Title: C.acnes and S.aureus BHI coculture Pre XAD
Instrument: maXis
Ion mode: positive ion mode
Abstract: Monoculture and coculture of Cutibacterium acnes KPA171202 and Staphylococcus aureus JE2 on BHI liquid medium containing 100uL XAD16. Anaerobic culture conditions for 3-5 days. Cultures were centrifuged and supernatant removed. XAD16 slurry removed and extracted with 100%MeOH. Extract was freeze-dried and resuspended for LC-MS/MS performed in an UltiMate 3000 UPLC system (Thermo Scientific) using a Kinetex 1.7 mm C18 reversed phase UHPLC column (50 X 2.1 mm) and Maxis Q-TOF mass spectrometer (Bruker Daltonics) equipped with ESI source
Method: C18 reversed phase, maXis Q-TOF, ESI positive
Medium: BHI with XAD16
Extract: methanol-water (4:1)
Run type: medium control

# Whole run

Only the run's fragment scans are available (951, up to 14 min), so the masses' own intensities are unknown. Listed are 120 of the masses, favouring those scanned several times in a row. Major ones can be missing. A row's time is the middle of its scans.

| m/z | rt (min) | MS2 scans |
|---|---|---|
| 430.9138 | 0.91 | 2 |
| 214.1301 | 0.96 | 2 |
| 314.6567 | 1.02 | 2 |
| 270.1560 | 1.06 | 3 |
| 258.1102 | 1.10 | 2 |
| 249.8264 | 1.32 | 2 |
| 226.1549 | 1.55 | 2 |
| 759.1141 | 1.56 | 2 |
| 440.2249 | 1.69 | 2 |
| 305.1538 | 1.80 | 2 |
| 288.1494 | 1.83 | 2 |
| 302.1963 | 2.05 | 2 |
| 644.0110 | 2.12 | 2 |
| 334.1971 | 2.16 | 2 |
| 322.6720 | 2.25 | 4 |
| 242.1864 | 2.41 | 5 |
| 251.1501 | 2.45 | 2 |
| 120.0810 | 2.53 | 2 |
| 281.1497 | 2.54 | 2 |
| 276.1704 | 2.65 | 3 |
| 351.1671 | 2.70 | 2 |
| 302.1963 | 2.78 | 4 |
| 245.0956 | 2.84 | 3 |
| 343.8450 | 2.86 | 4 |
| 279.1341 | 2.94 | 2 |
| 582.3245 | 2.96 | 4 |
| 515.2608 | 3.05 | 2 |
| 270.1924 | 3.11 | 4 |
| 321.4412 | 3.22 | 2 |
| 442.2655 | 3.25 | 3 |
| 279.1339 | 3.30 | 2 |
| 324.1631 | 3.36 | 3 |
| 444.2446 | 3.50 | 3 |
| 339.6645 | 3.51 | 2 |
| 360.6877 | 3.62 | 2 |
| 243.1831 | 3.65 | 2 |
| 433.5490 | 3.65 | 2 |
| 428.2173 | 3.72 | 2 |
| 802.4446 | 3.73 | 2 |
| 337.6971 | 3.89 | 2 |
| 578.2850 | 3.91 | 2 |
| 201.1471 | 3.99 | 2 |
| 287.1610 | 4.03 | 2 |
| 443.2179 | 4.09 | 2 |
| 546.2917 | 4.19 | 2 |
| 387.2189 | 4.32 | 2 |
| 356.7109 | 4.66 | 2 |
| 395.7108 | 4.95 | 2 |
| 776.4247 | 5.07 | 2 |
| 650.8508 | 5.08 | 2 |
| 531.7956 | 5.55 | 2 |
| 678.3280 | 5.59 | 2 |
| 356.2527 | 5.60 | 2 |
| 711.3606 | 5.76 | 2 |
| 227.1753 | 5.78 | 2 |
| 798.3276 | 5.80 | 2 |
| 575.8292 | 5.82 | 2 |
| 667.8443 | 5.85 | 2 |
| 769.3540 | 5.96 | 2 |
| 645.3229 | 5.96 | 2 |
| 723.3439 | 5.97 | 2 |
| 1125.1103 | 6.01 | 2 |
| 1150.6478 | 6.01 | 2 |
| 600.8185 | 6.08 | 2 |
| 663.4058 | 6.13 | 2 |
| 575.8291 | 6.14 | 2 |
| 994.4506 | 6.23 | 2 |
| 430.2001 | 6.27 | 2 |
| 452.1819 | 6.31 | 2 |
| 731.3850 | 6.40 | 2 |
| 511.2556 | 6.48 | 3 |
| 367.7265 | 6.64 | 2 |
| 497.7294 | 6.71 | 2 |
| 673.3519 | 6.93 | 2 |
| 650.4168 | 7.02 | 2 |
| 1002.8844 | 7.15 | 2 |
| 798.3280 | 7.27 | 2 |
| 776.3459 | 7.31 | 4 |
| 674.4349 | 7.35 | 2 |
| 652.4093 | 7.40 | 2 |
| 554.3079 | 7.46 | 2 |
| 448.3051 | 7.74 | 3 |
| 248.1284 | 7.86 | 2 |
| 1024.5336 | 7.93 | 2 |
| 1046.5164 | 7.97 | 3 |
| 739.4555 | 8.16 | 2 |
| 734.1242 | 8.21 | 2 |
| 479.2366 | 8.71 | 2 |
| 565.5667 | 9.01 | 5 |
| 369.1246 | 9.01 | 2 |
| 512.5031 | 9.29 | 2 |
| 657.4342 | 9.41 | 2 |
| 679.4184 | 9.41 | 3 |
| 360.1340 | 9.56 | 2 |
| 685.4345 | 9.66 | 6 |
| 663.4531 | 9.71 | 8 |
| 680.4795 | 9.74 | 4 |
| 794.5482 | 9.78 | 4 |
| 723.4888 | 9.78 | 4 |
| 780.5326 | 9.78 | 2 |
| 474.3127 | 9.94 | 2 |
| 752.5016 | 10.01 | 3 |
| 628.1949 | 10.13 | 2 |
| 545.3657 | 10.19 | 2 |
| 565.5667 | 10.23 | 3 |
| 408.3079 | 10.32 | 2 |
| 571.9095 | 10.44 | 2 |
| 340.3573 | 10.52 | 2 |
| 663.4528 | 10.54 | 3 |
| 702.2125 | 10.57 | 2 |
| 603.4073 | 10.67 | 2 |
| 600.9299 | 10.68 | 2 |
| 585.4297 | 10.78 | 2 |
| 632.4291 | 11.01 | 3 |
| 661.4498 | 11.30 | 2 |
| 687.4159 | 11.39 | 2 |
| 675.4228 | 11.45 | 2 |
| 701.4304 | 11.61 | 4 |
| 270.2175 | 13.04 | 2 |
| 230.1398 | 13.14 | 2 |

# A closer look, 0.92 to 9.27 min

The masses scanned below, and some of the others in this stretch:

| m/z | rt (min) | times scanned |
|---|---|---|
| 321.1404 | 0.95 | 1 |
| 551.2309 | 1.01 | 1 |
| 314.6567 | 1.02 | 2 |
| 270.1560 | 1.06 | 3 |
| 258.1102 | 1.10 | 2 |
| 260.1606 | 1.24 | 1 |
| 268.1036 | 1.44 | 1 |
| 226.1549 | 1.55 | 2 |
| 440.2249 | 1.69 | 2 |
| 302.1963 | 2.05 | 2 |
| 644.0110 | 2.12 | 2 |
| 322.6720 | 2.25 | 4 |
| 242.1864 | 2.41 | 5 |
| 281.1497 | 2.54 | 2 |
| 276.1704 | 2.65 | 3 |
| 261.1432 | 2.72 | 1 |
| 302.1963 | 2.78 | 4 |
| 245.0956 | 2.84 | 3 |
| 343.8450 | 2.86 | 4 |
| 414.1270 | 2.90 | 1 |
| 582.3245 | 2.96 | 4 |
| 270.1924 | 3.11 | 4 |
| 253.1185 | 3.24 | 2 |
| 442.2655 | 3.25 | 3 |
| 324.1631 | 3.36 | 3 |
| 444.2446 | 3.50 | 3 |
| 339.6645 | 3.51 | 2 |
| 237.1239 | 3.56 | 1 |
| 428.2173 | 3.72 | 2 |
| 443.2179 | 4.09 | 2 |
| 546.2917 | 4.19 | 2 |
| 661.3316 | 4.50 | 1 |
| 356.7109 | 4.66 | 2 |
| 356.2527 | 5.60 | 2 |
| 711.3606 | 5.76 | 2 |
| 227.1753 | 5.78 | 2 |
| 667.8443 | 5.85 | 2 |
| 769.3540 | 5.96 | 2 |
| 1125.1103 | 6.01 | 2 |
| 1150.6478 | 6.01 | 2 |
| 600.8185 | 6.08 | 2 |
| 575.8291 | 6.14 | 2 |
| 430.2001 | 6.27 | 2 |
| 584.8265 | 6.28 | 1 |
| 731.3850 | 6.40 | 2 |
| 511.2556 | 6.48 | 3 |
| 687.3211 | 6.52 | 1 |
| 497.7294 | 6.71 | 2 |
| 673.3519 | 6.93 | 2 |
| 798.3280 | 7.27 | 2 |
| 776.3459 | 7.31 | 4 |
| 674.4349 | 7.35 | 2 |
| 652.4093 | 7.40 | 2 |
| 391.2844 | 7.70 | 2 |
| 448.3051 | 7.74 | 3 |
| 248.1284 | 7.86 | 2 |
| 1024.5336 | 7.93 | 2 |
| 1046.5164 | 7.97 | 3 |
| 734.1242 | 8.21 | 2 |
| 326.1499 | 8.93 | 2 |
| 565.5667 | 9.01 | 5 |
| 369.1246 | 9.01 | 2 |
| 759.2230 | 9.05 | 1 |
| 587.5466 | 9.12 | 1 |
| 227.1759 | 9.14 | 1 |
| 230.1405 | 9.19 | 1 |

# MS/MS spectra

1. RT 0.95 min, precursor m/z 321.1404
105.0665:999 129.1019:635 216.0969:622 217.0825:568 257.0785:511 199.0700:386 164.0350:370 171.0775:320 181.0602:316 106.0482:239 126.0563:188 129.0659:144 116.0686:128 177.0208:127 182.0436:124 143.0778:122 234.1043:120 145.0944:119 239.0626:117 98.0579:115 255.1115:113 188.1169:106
C11H21N4O7+; most likely C11H20N4O7 as [M+H]+. No structure assigned. Class: Polypeptides.
Candidates for C11H20N4O7 [M+H]+, with the chance of each:
  0.35 Ser-Gln-Ser, NC(=O)CCC(NC(=O)C(N)CO)C(=O)NC(CO)C(=O)O
  0.65 none of these

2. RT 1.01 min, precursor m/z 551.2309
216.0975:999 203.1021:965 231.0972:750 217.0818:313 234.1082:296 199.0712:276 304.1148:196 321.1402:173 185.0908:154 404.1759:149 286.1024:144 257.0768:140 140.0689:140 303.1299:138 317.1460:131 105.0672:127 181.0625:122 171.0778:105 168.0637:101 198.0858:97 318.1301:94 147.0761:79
C20H35N6O12+; most likely C20H34N6O12 as [M+H]+. No structure assigned. Class: Carboxylic acids and derivatives.
Candidates for C20H34N6O12 [M+H]+, with the chance of each:
  0.15 CC(O)C(N)C(=O)NC(CCC(=O)O)C(=O)NC(CO)C(=O)NC(CCC(N)=O)C(=O)NC(CO)C(=O)O (in silico)
  0.85 none of these

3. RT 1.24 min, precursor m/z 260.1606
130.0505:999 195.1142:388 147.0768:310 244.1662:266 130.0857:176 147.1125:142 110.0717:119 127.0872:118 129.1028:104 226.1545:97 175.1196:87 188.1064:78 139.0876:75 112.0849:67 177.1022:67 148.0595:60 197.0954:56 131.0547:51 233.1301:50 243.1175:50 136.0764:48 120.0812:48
C11H22N3O4+; most likely C11H21N3O4 as [M+H]+. No structure assigned. Class: Carboxylic acids and derivatives.

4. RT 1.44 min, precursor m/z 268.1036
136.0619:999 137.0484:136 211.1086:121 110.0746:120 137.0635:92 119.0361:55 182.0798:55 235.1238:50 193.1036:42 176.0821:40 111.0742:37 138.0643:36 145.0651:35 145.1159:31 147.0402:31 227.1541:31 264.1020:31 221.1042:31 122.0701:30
Precursor loses C5H8O4 to 136.0619. C10H14N5O4+; most likely C10H13N5O4 as [M+H]+. No structure assigned. This scan alone may not settle the call.
Candidates for C10H13N5O4 [M+H]+, with the chance of each:
  0.23 Adenosine, Nc1ncnc2c1ncn2C1OC(CO)C(O)C1O
  0.03 2-(hydroxymethyl)-5-(2-imino-1H-purin-9-yl)oxolane-3,4-diol, N=c1nc2c(c[nH]1)ncn2C1OC(CO)C(O)C1O
  0.03 2-(6-aminopurin-9-yl)oxane-3,4,5-triol, Nc1ncnc2c1ncn2C1OCC(O)C(O)C1O
  0.71 none of these

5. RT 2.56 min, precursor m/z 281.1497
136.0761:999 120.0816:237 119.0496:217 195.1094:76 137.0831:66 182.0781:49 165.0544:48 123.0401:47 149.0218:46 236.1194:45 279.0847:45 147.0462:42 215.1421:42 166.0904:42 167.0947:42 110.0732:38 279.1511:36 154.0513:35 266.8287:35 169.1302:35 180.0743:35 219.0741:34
C14H21N2O4+; most likely C14H20N2O4 as [M+H]+. No structure assigned. Class: Carboxylic acids and derivatives.

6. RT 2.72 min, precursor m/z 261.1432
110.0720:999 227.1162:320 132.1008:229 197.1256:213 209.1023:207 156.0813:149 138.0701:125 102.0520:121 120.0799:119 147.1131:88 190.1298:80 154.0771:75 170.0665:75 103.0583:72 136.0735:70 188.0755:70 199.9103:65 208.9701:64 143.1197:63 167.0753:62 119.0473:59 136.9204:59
Precursor loses C5H7NO3 to 132.1008. C11H21N2O5+; most likely C11H20N2O5 as [M+H]+. No structure assigned. Class: Carboxylic acids and derivatives. This scan alone may not settle the call.

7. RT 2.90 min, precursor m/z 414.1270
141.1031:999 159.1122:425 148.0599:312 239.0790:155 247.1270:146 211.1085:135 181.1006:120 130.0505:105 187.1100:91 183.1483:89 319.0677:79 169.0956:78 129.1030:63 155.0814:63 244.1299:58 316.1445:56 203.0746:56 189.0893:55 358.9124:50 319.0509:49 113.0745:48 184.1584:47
C13H25N3O10P+; most likely C13H24N3O10P as [M+H]+. No structure assigned.
Candidates for C13H24N3O10P [M+H]+, with the chance of each:
  0.19 CC(C)C(NC(=O)C(N)COP(=O)(O)O)C(=O)NC(CCC(=O)O)C(=O)O (in silico)
  0.81 none of these

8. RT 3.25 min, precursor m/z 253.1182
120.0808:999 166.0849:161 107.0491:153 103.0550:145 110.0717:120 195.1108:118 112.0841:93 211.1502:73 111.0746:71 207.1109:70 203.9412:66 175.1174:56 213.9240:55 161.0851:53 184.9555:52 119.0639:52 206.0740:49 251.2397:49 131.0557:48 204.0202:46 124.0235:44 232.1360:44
C12H17N2O4+; most likely C12H16N2O4 as [M+H]+. No structure assigned. Class: Carboxylic acids and derivatives.
Candidates for C12H16N2O4 [M+H]+, with the chance of each:
  0.07 Ser-phe, NC(CO)C(=O)NC(Cc1ccccc1)C(=O)O
  0.04 H-Phe-Ser-OH, NC(Cc1ccccc1)C(=O)NC(CO)C(=O)O
  0.89 none of these

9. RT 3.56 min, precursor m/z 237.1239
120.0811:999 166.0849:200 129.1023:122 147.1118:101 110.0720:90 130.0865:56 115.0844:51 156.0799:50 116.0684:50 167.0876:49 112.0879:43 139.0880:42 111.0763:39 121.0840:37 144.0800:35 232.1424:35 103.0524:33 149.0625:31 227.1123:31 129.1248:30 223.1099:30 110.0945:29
C12H17N2O3+; most likely C12H16N2O3 as [M+H]+. No structure assigned. Class: Carboxylic acids and derivatives.
Candidates for C12H16N2O3 [M+H]+, with the chance of each:
  0.20 beta-Ala-Phe, NCCC(=O)NC(Cc1ccccc1)C(=O)O
  0.18 Ala-phe, CC(N)C(=O)NC(Cc1ccccc1)C(=O)O
  0.62 none of these

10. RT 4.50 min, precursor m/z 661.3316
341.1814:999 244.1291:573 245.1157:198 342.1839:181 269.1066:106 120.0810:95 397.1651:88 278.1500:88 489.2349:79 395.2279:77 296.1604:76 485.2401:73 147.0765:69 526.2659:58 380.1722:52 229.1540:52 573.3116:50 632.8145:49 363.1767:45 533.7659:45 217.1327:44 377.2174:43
By mass alone: 147.0765 C5H11N2O3+, 120.0810 C8H10N+.

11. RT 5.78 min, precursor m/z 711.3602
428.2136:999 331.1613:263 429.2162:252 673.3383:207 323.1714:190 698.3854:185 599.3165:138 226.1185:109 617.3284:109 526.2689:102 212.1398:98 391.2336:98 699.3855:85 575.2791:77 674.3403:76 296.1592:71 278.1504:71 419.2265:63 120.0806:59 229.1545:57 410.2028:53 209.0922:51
Best formula C39H44F2N8O3 as [M+H]+; not identified further.

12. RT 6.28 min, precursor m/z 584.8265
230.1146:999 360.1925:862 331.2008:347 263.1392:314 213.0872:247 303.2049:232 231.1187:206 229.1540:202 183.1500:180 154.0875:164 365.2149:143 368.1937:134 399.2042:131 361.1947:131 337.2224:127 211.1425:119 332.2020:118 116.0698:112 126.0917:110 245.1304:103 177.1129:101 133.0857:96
By mass alone: 126.0917 C7H12NO+.

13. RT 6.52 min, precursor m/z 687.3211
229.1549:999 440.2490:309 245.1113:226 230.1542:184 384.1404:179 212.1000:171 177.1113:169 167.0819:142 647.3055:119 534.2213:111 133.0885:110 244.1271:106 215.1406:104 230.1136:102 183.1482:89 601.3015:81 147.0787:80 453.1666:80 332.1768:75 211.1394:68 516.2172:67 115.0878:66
Best formula C36H40F2N8O4 as [M+H]+; not identified further.

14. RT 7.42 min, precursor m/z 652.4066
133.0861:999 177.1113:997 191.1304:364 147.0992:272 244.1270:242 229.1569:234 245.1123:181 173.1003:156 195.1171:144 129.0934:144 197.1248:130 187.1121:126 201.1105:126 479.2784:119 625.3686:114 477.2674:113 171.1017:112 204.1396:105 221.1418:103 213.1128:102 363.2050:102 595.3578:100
Best ion formula, uncertain: C35H58NO10+. The call may need more than this one scan.
Candidates for C35H57NO10 [M+H]+, with the chance of each:
  0.11 CC(=O)OC1CC(CO)CNC12OC1CC3C4CCC5CC(OC6OC(CO)C(O)C(O)C6O)CCC5(C)C4CCC3(C)C1C2C (in silico)
  0.89 none of these

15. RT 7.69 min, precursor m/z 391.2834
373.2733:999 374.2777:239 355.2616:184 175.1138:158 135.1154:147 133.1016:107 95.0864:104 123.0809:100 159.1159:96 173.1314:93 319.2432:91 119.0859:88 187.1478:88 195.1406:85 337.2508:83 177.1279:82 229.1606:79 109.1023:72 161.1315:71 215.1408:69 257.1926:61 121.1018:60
Composition C24H39O4+; not identified further. Class: Steroids and steroid derivatives.

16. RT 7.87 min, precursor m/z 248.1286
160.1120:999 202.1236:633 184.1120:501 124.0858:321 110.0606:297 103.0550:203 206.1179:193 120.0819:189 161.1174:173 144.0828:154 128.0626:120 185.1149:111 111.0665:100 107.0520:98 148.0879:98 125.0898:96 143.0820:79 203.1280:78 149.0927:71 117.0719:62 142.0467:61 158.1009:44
C14H18NO3+; most likely C14H17NO3 as [M+H]+. No structure assigned. Class: Carboxylic acids and derivatives.
Candidates for C14H17NO3 [M+H]+, with the chance of each:
  0.45 2-(4-oxopent-2-en-2-ylamino)-3-phenylpropanoic acid, CC(=O)C=C(C)NC(Cc1ccccc1)C(=O)O
  0.55 none of these

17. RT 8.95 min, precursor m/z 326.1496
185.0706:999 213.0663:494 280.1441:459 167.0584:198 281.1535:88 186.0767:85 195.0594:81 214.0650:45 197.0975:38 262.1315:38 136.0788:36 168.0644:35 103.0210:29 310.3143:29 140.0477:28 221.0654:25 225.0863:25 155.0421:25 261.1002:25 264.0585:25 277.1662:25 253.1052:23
Precursor loses CH2O2 to 280.1441. [M+H]+ of C18H19N3O3; a weak lead is CC(C)CC(NC(=O)c1cc2c(cn1)[nH]c1ccccc12)C(=O)O or something close to it. Class: Carboxylic acids and derivatives.

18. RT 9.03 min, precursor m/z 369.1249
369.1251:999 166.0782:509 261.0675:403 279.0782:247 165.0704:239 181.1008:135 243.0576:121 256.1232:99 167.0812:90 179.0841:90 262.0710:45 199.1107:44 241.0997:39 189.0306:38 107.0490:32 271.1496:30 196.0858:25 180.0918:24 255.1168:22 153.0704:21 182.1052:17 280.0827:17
C21H22O4P+; most likely C21H21O4P as [M+H]+. No structure assigned.
Candidates for C21H21O4P [M+H]+, with the chance of each:
  0.21 Tri-o-tolyl phosphate, Cc1ccccc1OP(=O)(Oc1ccccc1C)Oc1ccccc1C
  0.15 Tris(4-methylphenyl) phosphate, Cc1ccc(OP(=O)(Oc2ccc(C)cc2)Oc2ccc(C)cc2)cc1
  0.11 Tri-m-Tolyl Phosphate, Cc1cccc(OP(=O)(Oc2cccc(C)c2)Oc2cccc(C)c2)c1
  0.03 Cc1ccc(OP(=O)(Oc2cccc(C)c2)Oc2cccc(C)c2)cc1
  0.50 none of these

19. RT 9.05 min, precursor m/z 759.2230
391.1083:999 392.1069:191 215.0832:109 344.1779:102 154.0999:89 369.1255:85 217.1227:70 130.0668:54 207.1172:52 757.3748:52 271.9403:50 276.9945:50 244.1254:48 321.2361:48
Elutes with scan 18, and the two masses fit one molecule, C21H21O4P, as [M+H]+ there and [2M+Na]+ here. [2M+Na]+ of C21H21O4P; a weak lead is Cc1ccc(OP(=O)(Oc2cccc(C)c2)Oc2ccccc2C)cc1 or something close to it. Another ion of the same compound would help confirm this.

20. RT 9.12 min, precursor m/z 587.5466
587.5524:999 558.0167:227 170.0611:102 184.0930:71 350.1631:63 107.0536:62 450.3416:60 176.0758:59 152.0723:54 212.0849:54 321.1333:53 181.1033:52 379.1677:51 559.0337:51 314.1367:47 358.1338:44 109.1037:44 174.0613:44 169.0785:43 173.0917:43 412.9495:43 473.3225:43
Composition C36H72N2NaO2+; not identified further. Another ion of the same compound would help confirm this.

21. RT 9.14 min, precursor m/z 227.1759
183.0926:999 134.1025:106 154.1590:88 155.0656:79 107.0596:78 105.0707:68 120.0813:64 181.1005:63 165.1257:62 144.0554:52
By mass alone: 154.1590 C10H20N+.

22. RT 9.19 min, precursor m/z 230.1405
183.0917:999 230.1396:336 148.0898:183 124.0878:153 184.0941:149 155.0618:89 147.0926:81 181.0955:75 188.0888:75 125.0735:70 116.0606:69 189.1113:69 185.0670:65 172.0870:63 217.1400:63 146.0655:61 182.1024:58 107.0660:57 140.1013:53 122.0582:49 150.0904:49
Best ion formula, uncertain: C12H16N5+. The call may need more than this one scan.

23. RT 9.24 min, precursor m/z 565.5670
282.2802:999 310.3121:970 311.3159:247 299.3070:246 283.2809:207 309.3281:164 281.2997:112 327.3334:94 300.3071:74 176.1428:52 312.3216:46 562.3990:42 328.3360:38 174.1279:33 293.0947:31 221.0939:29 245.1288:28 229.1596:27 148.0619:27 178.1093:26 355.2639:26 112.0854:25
Composition C36H73N2O2+; not identified further. This scan alone may not settle the call.

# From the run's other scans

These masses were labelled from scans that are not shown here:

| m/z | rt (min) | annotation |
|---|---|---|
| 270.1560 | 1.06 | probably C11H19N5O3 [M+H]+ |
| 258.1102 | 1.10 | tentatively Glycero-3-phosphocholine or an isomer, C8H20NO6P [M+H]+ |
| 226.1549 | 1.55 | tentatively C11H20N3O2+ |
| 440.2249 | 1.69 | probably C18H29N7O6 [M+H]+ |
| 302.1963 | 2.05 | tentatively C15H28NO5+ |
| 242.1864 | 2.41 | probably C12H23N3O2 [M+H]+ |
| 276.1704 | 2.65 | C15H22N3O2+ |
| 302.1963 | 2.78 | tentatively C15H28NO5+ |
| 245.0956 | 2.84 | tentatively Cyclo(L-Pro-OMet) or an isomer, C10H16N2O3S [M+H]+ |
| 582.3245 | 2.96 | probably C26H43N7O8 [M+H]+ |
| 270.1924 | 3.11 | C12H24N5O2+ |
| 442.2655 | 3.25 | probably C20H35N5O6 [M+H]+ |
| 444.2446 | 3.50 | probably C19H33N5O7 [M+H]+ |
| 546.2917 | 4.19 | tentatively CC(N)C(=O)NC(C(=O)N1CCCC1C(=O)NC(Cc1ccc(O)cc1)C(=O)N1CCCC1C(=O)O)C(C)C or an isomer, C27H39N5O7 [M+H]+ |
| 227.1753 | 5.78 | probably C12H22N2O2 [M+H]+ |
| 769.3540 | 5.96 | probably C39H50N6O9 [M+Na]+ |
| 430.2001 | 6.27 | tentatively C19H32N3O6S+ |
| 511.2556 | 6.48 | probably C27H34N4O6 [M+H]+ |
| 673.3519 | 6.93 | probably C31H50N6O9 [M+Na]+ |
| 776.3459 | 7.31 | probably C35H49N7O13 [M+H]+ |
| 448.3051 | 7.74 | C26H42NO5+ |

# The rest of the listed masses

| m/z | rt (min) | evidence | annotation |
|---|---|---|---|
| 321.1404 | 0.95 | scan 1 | probably C11H20N4O7 [M+H]+ |
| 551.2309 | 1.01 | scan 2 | probably C20H34N6O12 [M+H]+ |
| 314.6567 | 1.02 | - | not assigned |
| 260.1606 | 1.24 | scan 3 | probably C11H21N3O4 [M+H]+ |
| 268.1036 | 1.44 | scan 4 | probably C10H13N5O4 [M+H]+ |
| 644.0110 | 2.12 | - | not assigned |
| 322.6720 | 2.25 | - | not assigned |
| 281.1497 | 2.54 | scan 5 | probably C14H20N2O4 [M+H]+ |
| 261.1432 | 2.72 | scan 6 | probably C11H20N2O5 [M+H]+ |
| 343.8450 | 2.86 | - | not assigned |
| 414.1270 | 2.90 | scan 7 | probably C13H24N3O10P [M+H]+ |
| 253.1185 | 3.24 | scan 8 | probably C12H16N2O4 [M+H]+ |
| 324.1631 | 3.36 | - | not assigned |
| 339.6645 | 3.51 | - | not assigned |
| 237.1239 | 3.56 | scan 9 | probably C12H16N2O3 [M+H]+ |
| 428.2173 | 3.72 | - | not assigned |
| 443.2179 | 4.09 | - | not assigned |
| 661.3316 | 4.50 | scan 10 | not assigned |
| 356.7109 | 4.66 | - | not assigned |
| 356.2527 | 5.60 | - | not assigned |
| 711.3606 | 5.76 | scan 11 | probably C39H44F2N8O3 [M+H]+ |
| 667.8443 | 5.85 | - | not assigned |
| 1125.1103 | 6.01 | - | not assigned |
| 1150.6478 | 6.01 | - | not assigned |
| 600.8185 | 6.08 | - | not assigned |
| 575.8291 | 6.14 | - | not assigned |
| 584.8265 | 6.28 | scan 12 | not assigned |
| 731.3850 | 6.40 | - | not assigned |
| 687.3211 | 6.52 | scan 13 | probably C36H40F2N8O4 [M+H]+ |
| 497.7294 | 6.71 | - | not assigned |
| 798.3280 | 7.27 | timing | probably [M+Na]+ of the molecule that gives 776.3459 (C35H49N7O13) |
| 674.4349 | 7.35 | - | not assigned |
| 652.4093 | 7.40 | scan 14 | tentatively C35H58NO10+ |
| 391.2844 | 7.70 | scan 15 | C24H39O4+ |
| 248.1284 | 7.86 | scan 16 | probably C14H17NO3 [M+H]+ |
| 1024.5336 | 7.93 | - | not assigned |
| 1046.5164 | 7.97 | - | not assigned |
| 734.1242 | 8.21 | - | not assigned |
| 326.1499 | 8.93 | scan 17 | tentatively CC(C)CC(NC(=O)c1cc2c(cn1)[nH]c1ccccc12)C(=O)O or an isomer, C18H19N3O3 [M+H]+ |
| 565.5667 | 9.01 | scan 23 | probably C36H73N2O2+ |
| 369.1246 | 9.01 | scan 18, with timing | probably [M+H]+ of the molecule that gives 759.2230 (tentatively Cc1ccc(OP(=O)(Oc2cccc(C)c2)Oc2ccccc2C)cc1 or an isomer), usually a lab contaminant |
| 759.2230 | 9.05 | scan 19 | tentatively Cc1ccc(OP(=O)(Oc2cccc(C)c2)Oc2ccccc2C)cc1 or an isomer, C21H21O4P [2M+Na]+, usually a lab contaminant |
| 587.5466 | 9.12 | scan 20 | probably C36H72N2NaO2+ |
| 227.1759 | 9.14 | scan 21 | not assigned |
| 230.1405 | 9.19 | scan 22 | tentatively C12H16N5+ |

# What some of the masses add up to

- At 7.31 min, 2 masses probably come from one molecule, C35H49N7O13: 776.3459 [M+H]+ and 798.3280 [M+Na]+.
- At 9.05 min, 2 masses probably come from one molecule, tentatively Cc1ccc(OP(=O)(Oc2cccc(C)c2)Oc2ccccc2C)cc1 or an isomer (C21H21O4P), usually a lab contaminant: 759.2230 [2M+Na]+ and 369.1246 [M+H]+.